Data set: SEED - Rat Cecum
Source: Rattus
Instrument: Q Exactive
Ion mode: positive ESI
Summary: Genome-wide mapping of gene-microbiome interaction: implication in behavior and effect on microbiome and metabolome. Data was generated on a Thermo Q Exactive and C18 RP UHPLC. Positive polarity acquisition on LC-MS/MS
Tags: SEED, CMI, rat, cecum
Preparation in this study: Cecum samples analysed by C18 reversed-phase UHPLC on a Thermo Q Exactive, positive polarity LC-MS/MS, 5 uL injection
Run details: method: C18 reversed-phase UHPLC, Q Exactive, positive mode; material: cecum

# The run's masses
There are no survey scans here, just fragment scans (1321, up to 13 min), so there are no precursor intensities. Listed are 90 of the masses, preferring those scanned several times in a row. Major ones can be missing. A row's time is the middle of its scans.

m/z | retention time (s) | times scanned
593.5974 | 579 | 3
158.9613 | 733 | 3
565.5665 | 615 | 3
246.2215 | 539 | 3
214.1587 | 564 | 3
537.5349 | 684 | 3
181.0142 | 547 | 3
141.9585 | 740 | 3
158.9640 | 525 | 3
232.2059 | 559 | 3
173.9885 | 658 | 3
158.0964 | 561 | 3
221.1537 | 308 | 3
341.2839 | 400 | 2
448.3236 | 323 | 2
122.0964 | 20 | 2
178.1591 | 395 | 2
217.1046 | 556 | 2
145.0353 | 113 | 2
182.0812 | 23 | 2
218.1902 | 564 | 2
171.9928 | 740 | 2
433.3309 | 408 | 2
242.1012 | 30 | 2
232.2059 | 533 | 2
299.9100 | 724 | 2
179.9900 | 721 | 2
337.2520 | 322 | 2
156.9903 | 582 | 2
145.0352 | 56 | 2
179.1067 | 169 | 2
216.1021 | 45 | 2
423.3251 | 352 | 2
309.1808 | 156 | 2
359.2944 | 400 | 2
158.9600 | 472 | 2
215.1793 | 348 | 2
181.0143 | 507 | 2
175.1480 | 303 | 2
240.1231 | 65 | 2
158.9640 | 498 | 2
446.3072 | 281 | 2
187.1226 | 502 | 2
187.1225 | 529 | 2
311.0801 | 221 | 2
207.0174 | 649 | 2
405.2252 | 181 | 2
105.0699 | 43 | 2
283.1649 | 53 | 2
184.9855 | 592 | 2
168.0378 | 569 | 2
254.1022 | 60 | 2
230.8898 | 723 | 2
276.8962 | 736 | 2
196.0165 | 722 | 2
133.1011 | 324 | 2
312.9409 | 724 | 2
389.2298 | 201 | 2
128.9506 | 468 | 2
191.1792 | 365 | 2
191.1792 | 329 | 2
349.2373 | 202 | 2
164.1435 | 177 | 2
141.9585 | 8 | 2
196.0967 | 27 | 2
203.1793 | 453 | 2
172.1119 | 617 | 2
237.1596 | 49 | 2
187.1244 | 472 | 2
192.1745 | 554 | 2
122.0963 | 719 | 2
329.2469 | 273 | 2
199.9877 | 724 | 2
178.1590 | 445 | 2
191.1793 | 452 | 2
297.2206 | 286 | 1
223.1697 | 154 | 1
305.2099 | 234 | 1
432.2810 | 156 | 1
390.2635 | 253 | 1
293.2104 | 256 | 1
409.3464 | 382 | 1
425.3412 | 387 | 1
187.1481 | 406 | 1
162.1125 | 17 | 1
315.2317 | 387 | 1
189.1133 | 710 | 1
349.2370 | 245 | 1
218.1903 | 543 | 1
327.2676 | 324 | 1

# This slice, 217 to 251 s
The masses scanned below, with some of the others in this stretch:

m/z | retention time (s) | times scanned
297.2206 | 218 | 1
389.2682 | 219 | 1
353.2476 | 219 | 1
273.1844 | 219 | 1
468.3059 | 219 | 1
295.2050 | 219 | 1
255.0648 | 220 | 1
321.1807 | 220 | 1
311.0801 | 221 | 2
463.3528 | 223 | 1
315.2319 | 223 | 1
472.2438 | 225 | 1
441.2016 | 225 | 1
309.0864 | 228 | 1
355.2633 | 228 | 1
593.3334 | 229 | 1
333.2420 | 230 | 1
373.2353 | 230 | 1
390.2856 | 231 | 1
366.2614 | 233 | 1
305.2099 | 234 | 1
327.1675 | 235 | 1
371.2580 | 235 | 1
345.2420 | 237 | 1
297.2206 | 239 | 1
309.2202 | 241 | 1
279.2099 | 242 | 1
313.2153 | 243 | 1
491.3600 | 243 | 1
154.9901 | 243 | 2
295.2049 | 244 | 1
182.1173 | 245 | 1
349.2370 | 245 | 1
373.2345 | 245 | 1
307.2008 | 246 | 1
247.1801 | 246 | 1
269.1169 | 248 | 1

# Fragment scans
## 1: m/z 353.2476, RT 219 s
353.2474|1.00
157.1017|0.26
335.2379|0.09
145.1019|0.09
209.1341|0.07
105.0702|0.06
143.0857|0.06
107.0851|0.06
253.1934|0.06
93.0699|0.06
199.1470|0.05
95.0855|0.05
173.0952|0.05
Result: The ion is C24H33O2+. (p = 0.99). Class: Steroids and steroid derivatives.
Fragment ions:
- m/z 93.0699 C7H9+
- m/z 95.0855 C7H11+
- m/z 105.0702 C8H9+
- m/z 107.0851 C8H11+
- m/z 143.0857 C11H11+
- m/z 145.1019 C11H13+
- m/z 157.1017 C12H13+
- m/z 173.0952 C12H13O+
- m/z 335.2379 C24H31O+ (loss of H2O)
- m/z 353.2474 C24H33O2+ precursor

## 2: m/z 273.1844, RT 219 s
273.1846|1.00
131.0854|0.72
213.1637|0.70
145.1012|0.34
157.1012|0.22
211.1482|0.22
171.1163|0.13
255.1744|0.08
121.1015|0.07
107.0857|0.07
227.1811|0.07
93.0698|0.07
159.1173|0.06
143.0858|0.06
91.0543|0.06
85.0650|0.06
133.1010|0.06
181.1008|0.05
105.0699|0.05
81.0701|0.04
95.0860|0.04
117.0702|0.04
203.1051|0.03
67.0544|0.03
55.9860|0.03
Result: The ion is C18H25O2+. (p = 1.00).
Fragment ions:
- m/z 67.0544 C5H7+
- m/z 81.0701 C6H9+
- m/z 85.0650 C5H9O+
- m/z 91.0543 C7H7+
- m/z 93.0698 C7H9+
- m/z 95.0860 C7H11+
- m/z 105.0699 C8H9+
- m/z 107.0857 C8H11+
- m/z 117.0702 C9H9+
- m/z 121.1015 C9H13+
- m/z 131.0854 C10H11+
- m/z 133.1010 C10H13+
- m/z 143.0858 C11H11+
- m/z 145.1012 C11H13+
- m/z 157.1012 C12H13+
- m/z 159.1173 C12H15+
- m/z 171.1163 C13H15+
- m/z 211.1482 C16H19+ (loss of C2H6O2)
- m/z 213.1637 C16H21+ (loss of C2H4O2)
- m/z 255.1744 C18H23O+ (loss of H2O)
- m/z 273.1846 C18H25O2+ precursor
Candidates for C18H24O2 [M+H]+, with the chance of each:
- CC1(CC(=O)O)CCCC2(C)c3ccccc3CCC12 (in silico) (0.09)
- COC(=O)C1(C)CCCC2(C)c3ccccc3CCC12 (0.04)
- Cc1ccc2c(c1)C1(C)CCCC(C)(C(=O)O)C1CC2 (0.03)
- not listed (0.84)

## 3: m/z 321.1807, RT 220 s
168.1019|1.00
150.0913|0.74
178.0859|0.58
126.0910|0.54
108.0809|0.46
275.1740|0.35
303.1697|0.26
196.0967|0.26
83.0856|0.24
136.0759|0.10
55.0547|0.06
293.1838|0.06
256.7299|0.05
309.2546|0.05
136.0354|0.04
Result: C17H25N2O4+; most likely C17H24N2O4 as [M+H]+. No structure assigned. (p = 0.91).
Fragment ions:
- m/z 55.0547 C4H7+
- m/z 83.0856 C6H11+
- m/z 108.0809 C7H10N+
- m/z 126.0910 C7H12NO+
- m/z 136.0759 C8H10NO+
- m/z 150.0913 C9H12NO+
- m/z 168.1019 C9H14NO2+
- m/z 178.0859 C10H12NO2+
- m/z 196.0967 C10H14NO3+
- m/z 275.1740 C16H23N2O2+ (loss of CH2O2)
- m/z 303.1697 C17H23N2O3+ (loss of H2O)

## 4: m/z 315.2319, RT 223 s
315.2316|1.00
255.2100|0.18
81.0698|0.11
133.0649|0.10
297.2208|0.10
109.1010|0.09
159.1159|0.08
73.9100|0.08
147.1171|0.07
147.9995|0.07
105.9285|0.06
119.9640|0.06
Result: The ion is C21H31O2+. (p = 1.00).
Fragment ions:
- m/z 81.0698 C6H9+
- m/z 109.1010 C8H13+
- m/z 133.0649 C9H9O+
- m/z 147.1171 C11H15+
- m/z 159.1159 C12H15+
- m/z 255.2100 C19H27+ (loss of C2H4O2)
- m/z 297.2208 C21H29O+ (loss of H2O)
- m/z 315.2316 C21H31O2+ precursor
Candidates, with the chance of each:
- 17alpha-hydroxypregnenolone, CC(=O)C1(O)CCC2C3CC=C4CC(O)CCC4(C)C3CCC21C as [M+H-H2O]+ (0.29)
- Androstenediol 17-acetate, CC(=O)OC1CCC2C3CC=C4CC(O)CCC4(C)C3CCC12C as [M+H-H2O]+ (0.06)
- CC(=O)OC1CC2C3=CC=C4CCCCC4(C)C3CCC2(C)C1 as [M+H]+ (0.03)
- not listed (0.62)

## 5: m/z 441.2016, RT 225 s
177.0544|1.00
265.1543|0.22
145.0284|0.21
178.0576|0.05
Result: C24H28N2O6, seen as [M+H]+. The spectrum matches Diferuloyl putrescine, COc1cc(C=CC(=O)NCCCCNC(=O)C=Cc2ccc(O)c(OC)c2)ccc1O (MSI level 2). Class: Phenols.
Fragment ions:
- m/z 145.0284 C9H5O2+
- m/z 177.0544 C10H9O3+ feruloyl acylium
- m/z 265.1543 C14H21N2O3+ (piece *NCCCCNC(=O)C=Cc1ccc(O)c(OC)c1)

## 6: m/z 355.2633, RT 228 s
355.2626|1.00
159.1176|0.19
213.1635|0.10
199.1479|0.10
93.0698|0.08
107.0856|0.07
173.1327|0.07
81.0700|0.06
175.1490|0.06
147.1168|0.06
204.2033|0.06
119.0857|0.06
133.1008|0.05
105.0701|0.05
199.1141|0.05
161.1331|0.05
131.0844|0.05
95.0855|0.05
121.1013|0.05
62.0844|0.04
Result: The ion is C24H35O2+. (p = 1.00). Class: Steroids and steroid derivatives.
Fragment ions:
- m/z 81.0700 C6H9+
- m/z 93.0698 C7H9+
- m/z 95.0855 C7H11+
- m/z 105.0701 C8H9+
- m/z 107.0856 C8H11+
- m/z 119.0857 C9H11+
- m/z 121.1013 C9H13+
- m/z 133.1008 C10H13+
- m/z 147.1168 C11H15+
- m/z 159.1176 C12H15+
- m/z 161.1331 C12H17+
- m/z 173.1327 C13H17+
- m/z 175.1490 C13H19+
- m/z 199.1479 C15H19+
- m/z 213.1635 C16H21+
- m/z 355.2626 C24H35O2+ precursor
Candidates for C24H38O4 [M+H-2H2O]+, with the chance of each:
- Apocholic acid, CC(CCC(=O)O)C1CCC2=C3CCC4CC(O)CCC4(C)C3CC(O)C21C (0.07)
- 3a,7k-chenodeoxy-cholic-acid, CC(CCC(=O)O)C1CCC2C3C(=O)CC4CC(O)CCC4(C)C3CCC12C (0.04)
- not listed (0.89)

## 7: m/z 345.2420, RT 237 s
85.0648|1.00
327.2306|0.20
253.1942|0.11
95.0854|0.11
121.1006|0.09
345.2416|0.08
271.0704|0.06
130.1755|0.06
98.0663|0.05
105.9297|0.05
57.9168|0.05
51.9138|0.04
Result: The ion is C22H33O3+. (p = 1.00).
Fragment ions:
- m/z 85.0648 C5H9O+
- m/z 95.0854 C7H11+
- m/z 121.1006 C9H13+
- m/z 253.1942 C19H25+ (loss of C3H8O3)
- m/z 327.2306 C22H31O2+ (loss of H2O)
- m/z 345.2416 C22H33O3+ precursor

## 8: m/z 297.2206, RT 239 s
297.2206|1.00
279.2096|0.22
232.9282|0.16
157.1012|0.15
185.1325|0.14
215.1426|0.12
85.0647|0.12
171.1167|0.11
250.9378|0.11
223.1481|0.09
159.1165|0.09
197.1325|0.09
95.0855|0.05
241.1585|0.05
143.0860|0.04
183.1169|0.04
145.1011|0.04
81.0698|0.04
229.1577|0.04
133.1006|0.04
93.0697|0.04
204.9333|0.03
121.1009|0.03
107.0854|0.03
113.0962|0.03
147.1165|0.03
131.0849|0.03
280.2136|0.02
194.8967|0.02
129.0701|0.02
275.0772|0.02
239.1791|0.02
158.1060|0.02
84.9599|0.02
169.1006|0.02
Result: The ion is C21H29O+. (p = 0.96). Class: Steroids and steroid derivatives.
Fragment ions:
- m/z 81.0698 C6H9+
- m/z 85.0647 C5H9O+
- m/z 93.0697 C7H9+
- m/z 95.0855 C7H11+
- m/z 107.0854 C8H11+
- m/z 113.0962 C7H13O+
- m/z 121.1009 C9H13+
- m/z 129.0701 C10H9+
- m/z 131.0849 C10H11+
- m/z 133.1006 C10H13+
- m/z 143.0860 C11H11+
- m/z 145.1011 C11H13+
- m/z 147.1165 C11H15+
- m/z 157.1012 C12H13+
- m/z 159.1165 C12H15+
- m/z 169.1006 C13H13+
- m/z 171.1167 C13H15+
- m/z 183.1169 C14H15+
- m/z 185.1325 C14H17+
- m/z 197.1325 C15H17+
- m/z 215.1426 C15H19O+ (loss of C6H10)
- m/z 223.1481 C17H19+ (loss of C4H10O)
- m/z 229.1577 C16H21O+ (loss of C5H8)
- m/z 239.1791 C18H23+ (loss of C3H6O)
- m/z 241.1585 C17H21O+ (loss of C4H8)
- m/z 279.2096 C21H27+ (loss of H2O)
- m/z 297.2206 C21H29O+ precursor
Candidates, with the chance of each:
- 7-Dehydropregnenolone, CC(=O)C1CCC2C3=CC=C4CC(O)CCC4(C)C3CCC12C as [M+H-H2O]+ (0.26)
- CC(=O)C1CCC2C3=CC=C4C=CCCC4(C)C3CCC12C as [M+H]+ (0.18)
- not listed (0.56)

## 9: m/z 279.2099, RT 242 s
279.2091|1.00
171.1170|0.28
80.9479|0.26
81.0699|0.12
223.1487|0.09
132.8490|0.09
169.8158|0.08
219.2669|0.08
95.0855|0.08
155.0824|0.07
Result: Tentative composition C21H27+. This scan alone may not settle the call.

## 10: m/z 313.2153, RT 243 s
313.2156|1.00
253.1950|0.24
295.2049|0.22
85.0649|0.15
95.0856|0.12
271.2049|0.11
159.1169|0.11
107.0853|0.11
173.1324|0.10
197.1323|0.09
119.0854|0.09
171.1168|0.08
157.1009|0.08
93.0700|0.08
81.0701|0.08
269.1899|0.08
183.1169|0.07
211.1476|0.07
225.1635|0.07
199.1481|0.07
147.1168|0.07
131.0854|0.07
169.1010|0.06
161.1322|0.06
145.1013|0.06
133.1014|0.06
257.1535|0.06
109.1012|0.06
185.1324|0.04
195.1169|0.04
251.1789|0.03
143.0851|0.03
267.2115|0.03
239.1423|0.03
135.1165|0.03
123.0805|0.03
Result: The ion is C21H29O2+. (p = 1.00).
Fragment ions:
- m/z 81.0701 C6H9+
- m/z 85.0649 C5H9O+
- m/z 93.0700 C7H9+
- m/z 95.0856 C7H11+
- m/z 107.0853 C8H11+
- m/z 109.1012 C8H13+
- m/z 119.0854 C9H11+
- m/z 123.0805 C8H11O+
- m/z 131.0854 C10H11+
- m/z 133.1014 C10H13+
- m/z 135.1165 C10H15+
- m/z 143.0851 C11H11+
- m/z 145.1013 C11H13+
- m/z 147.1168 C11H15+
- m/z 157.1009 C12H13+
- m/z 159.1169 C12H15+
- m/z 161.1322 C12H17+
- m/z 169.1010 C13H13+
- m/z 171.1168 C13H15+
- m/z 173.1324 C13H17+
- m/z 183.1169 C14H15+
- m/z 185.1324 C14H17+
- m/z 195.1169 C15H15+
- m/z 197.1323 C15H17+
- m/z 199.1481 C15H19+
- m/z 211.1476 C16H19+
- m/z 225.1635 C17H21+ (loss of C4H8O2)
- m/z 239.1423 C17H19O+ (loss of C4H10O)
- m/z 251.1789 C19H23+ (loss of C2H6O2)
- m/z 253.1950 C19H25+ (loss of C2H4O2)
- m/z 257.1535 C17H21O2+ (loss of C4H8)
- m/z 267.2115 C20H27+ (loss of CH2O2)
- m/z 269.1899 C19H25O+ (loss of C2H4O)
- m/z 271.2049 C19H27O+ (loss of C2H2O)
- m/z 295.2049 C21H27O+ (loss of H2O)
- m/z 313.2156 C21H29O2+ precursor

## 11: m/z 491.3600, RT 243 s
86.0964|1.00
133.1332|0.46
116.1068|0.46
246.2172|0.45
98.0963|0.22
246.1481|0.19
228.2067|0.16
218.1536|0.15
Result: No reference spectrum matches. No formula scored well. Small ions: 133.1332 C6H17N2O+, 98.0963 C6H12N+, 86.0964 C5H12N+.

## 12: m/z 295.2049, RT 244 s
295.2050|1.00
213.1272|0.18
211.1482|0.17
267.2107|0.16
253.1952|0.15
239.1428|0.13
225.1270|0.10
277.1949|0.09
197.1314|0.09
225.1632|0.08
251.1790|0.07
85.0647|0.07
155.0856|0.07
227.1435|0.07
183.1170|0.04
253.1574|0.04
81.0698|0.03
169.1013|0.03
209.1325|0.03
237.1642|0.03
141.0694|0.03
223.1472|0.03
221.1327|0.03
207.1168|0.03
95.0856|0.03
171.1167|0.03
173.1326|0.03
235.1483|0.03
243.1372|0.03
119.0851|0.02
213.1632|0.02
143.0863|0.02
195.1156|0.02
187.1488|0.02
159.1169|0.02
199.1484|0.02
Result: The ion is C21H27O+. (p = 0.92).
Fragment ions:
- m/z 81.0698 C6H9+
- m/z 85.0647 C5H9O+
- m/z 95.0856 C7H11+
- m/z 119.0851 C9H11+
- m/z 141.0694 C11H9+
- m/z 143.0863 C11H11+
- m/z 155.0856 C12H11+
- m/z 159.1169 C12H15+
- m/z 169.1013 C13H13+
- m/z 171.1167 C13H15+
- m/z 173.1326 C13H17+
- m/z 183.1170 C14H15+
- m/z 187.1488 C14H19+
- m/z 197.1314 C15H17+ (loss of C6H10O)
- m/z 199.1484 C15H19+ (loss of C6H8O)
- m/z 207.1168 C16H15+ (loss of C5H12O)
- m/z 209.1325 C16H17+ (loss of C5H10O)
- m/z 211.1482 C16H19+ (loss of C5H8O)
- m/z 213.1272 C15H17O+ (loss of C6H10)
- m/z 213.1632 C16H21+ (loss of C5H6O)
- m/z 221.1327 C17H17+ (loss of C4H10O)
- m/z 223.1472 C17H19+ (loss of C4H8O)
- m/z 225.1270 C16H17O+ (loss of C5H10)
- m/z 225.1632 C17H21+ (loss of C4H6O)
- m/z 227.1435 C16H19O+ (loss of C5H8)
- m/z 235.1483 C18H19+ (loss of C3H8O)
- m/z 237.1642 C18H21+ (loss of C3H6O)
- m/z 239.1428 C17H19O+ (loss of C4H8)
- m/z 251.1790 C19H23+ (loss of C2H4O)
- m/z 253.1574 C18H21O+ (loss of C3H6)
- m/z 253.1952 C19H25+ (loss of C2H2O)
- m/z 267.2107 C20H27+ (loss of CO)
- m/z 277.1949 C21H25+ (loss of H2O)
- m/z 295.2050 C21H27O+ precursor

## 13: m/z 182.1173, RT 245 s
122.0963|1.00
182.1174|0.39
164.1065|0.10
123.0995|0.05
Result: The ion is C10H16NO2+. (p = 1.00).
Fragment ions:
- m/z 122.0963 C8H12N+ (loss of C2H4O2)
- m/z 164.1065 C10H14NO+ (loss of H2O)
- m/z 182.1174 C10H16NO2+ precursor

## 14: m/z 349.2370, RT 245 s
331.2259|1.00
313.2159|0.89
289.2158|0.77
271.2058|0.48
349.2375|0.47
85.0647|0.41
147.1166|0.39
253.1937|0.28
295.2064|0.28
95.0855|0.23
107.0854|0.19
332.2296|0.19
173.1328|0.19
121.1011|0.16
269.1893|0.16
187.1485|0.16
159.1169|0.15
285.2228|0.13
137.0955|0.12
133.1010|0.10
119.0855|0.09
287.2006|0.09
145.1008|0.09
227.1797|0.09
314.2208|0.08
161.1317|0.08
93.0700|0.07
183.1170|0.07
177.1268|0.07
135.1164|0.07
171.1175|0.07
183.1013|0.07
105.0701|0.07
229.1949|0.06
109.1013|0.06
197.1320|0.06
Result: C21H33O4+; most likely C21H32O4 as [M+H]+. No structure assigned. (p = 0.93). Class: Steroids and steroid derivatives.
Fragment ions:
- m/z 85.0647 C5H9O+
- m/z 93.0700 C7H9+
- m/z 95.0855 C7H11+
- m/z 105.0701 C8H9+
- m/z 107.0854 C8H11+
- m/z 109.1013 C8H13+
- m/z 119.0855 C9H11+
- m/z 121.1011 C9H13+
- m/z 133.1010 C10H13+
- m/z 135.1164 C10H15+
- m/z 137.0955 C9H13O+
- m/z 145.1008 C11H13+
- m/z 147.1166 C11H15+
- m/z 159.1169 C12H15+
- m/z 161.1317 C12H17+
- m/z 171.1175 C13H15+
- m/z 173.1328 C13H17+
- m/z 177.1268 C12H17O+
- m/z 183.1013 C10H15O3+
- m/z 183.1170 C14H15+
- m/z 187.1485 C14H19+
- m/z 227.1797 C17H23+
- m/z 229.1949 C17H25+
- m/z 253.1937 C19H25+
- m/z 269.1893 C19H25O+
- m/z 271.2058 C19H27O+ (loss of C2H6O3)
- m/z 287.2006 C19H27O2+ (loss of C2H6O2)
- m/z 289.2158 C19H29O2+ (loss of C2H4O2)
- m/z 295.2064 C21H27O+ (loss of 3 H2O)
- m/z 313.2159 C21H29O2+ (loss of 2 H2O)
- m/z 331.2259 C21H31O3+ (loss of H2O)
- m/z 349.2375 C21H33O4+ precursor
Candidates for C21H32O4 [M+H]+, with the chance of each:
- CC(=O)C1(O)CCC2C3CCC4CC(O)CCC4(C)C3C(=O)CC21C (0.35)
- CC(=O)C1CCC2C3CCC4CC(O)C(O)CC4(C)C3C(=O)CC12C (0.09)
- Alfadolone, CC12CC(=O)C3C(CCC4CC(O)CCC43C)C1CCC2C(=O)CO (0.08)
- CC(=O)C1CCC2C3CCC4CC(=O)C(O)(O)CC4(C)C3CCC12C (0.04)
- CC(=O)C1CCC2C3CCC4CC5(O)CCC4(C)C3(O5)C(O)CC12C (0.03)
- not listed (0.41)

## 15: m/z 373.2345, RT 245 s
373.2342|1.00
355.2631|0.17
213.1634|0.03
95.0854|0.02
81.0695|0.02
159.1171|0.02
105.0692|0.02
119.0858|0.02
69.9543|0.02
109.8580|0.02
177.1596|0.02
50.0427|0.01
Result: Tentative composition C21H34NaO4+.

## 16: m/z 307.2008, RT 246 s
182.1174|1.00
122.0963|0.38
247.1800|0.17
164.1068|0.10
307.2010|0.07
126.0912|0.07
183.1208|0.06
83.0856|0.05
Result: Tentative composition C17H27N2O3+. (p = 0.51).
Fragment ions:
- m/z 83.0856 C6H11+
- m/z 122.0963 C8H12N+
- m/z 126.0912 C7H12NO+
- m/z 164.1068 C10H14NO+
- m/z 182.1174 C10H16NO2+
- m/z 247.1800 C15H23N2O+ (loss of C2H4O2)
- m/z 307.2010 C17H27N2O3+ precursor

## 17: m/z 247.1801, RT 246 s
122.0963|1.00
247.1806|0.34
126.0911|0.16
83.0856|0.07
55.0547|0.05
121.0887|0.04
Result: The ion is C15H23N2O+. (p = 0.98).
Fragment ions:
- m/z 55.0547 C4H7+
- m/z 83.0856 C6H11+
- m/z 122.0963 C8H12N+
- m/z 126.0911 C7H12NO+
- m/z 247.1806 C15H23N2O+ precursor

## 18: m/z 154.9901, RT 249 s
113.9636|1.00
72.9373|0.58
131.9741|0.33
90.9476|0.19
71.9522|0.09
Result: Reads as inorganic or metal-containing ion. (p = 0.80)

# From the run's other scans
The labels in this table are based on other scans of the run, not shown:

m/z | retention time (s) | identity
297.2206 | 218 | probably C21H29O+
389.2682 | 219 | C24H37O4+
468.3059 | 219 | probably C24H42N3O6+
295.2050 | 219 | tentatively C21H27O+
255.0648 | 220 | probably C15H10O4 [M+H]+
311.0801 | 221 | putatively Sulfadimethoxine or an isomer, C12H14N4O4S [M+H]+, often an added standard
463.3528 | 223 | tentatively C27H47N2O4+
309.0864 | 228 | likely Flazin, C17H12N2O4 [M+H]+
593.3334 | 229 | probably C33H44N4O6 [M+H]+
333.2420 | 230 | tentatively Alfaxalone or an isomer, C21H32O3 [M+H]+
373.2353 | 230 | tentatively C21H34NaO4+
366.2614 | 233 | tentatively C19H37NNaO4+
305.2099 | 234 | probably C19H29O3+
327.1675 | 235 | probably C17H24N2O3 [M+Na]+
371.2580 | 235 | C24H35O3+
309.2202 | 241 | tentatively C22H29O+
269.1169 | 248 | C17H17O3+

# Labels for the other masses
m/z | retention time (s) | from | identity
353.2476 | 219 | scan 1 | C24H33O2+
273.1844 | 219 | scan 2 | C18H25O2+
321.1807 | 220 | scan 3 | probably C17H24N2O4 [M+H]+
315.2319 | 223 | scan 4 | C21H31O2+
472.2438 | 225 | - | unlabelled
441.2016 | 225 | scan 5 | putatively Diferuloyl putrescine, C24H28N2O6 [M+H]+
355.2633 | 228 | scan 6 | C24H35O2+
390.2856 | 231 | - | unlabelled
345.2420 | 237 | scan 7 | C22H33O3+
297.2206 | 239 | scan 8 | C21H29O+
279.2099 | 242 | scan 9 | tentatively C21H27+
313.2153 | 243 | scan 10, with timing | probably [M+H-2H2O]+ of the molecule that gives 349.2370 (C21H32O4)
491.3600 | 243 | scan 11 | unlabelled
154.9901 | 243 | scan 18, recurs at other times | probably an inorganic or metal-containing ion (perhaps background, or a peak's tail)
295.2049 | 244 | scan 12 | C21H27O+
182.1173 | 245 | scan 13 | C10H16NO2+
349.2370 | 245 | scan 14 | probably C21H32O4 [M+H]+
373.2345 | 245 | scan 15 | tentatively C21H34NaO4+
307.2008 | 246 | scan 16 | tentatively C17H27N2O3+
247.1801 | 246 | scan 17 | C15H23N2O+

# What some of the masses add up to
- At 245 s, 2 masses probably come from one molecule, C21H32O4: 349.2370 [M+H]+ and 313.2153 [M+H-2H2O]+.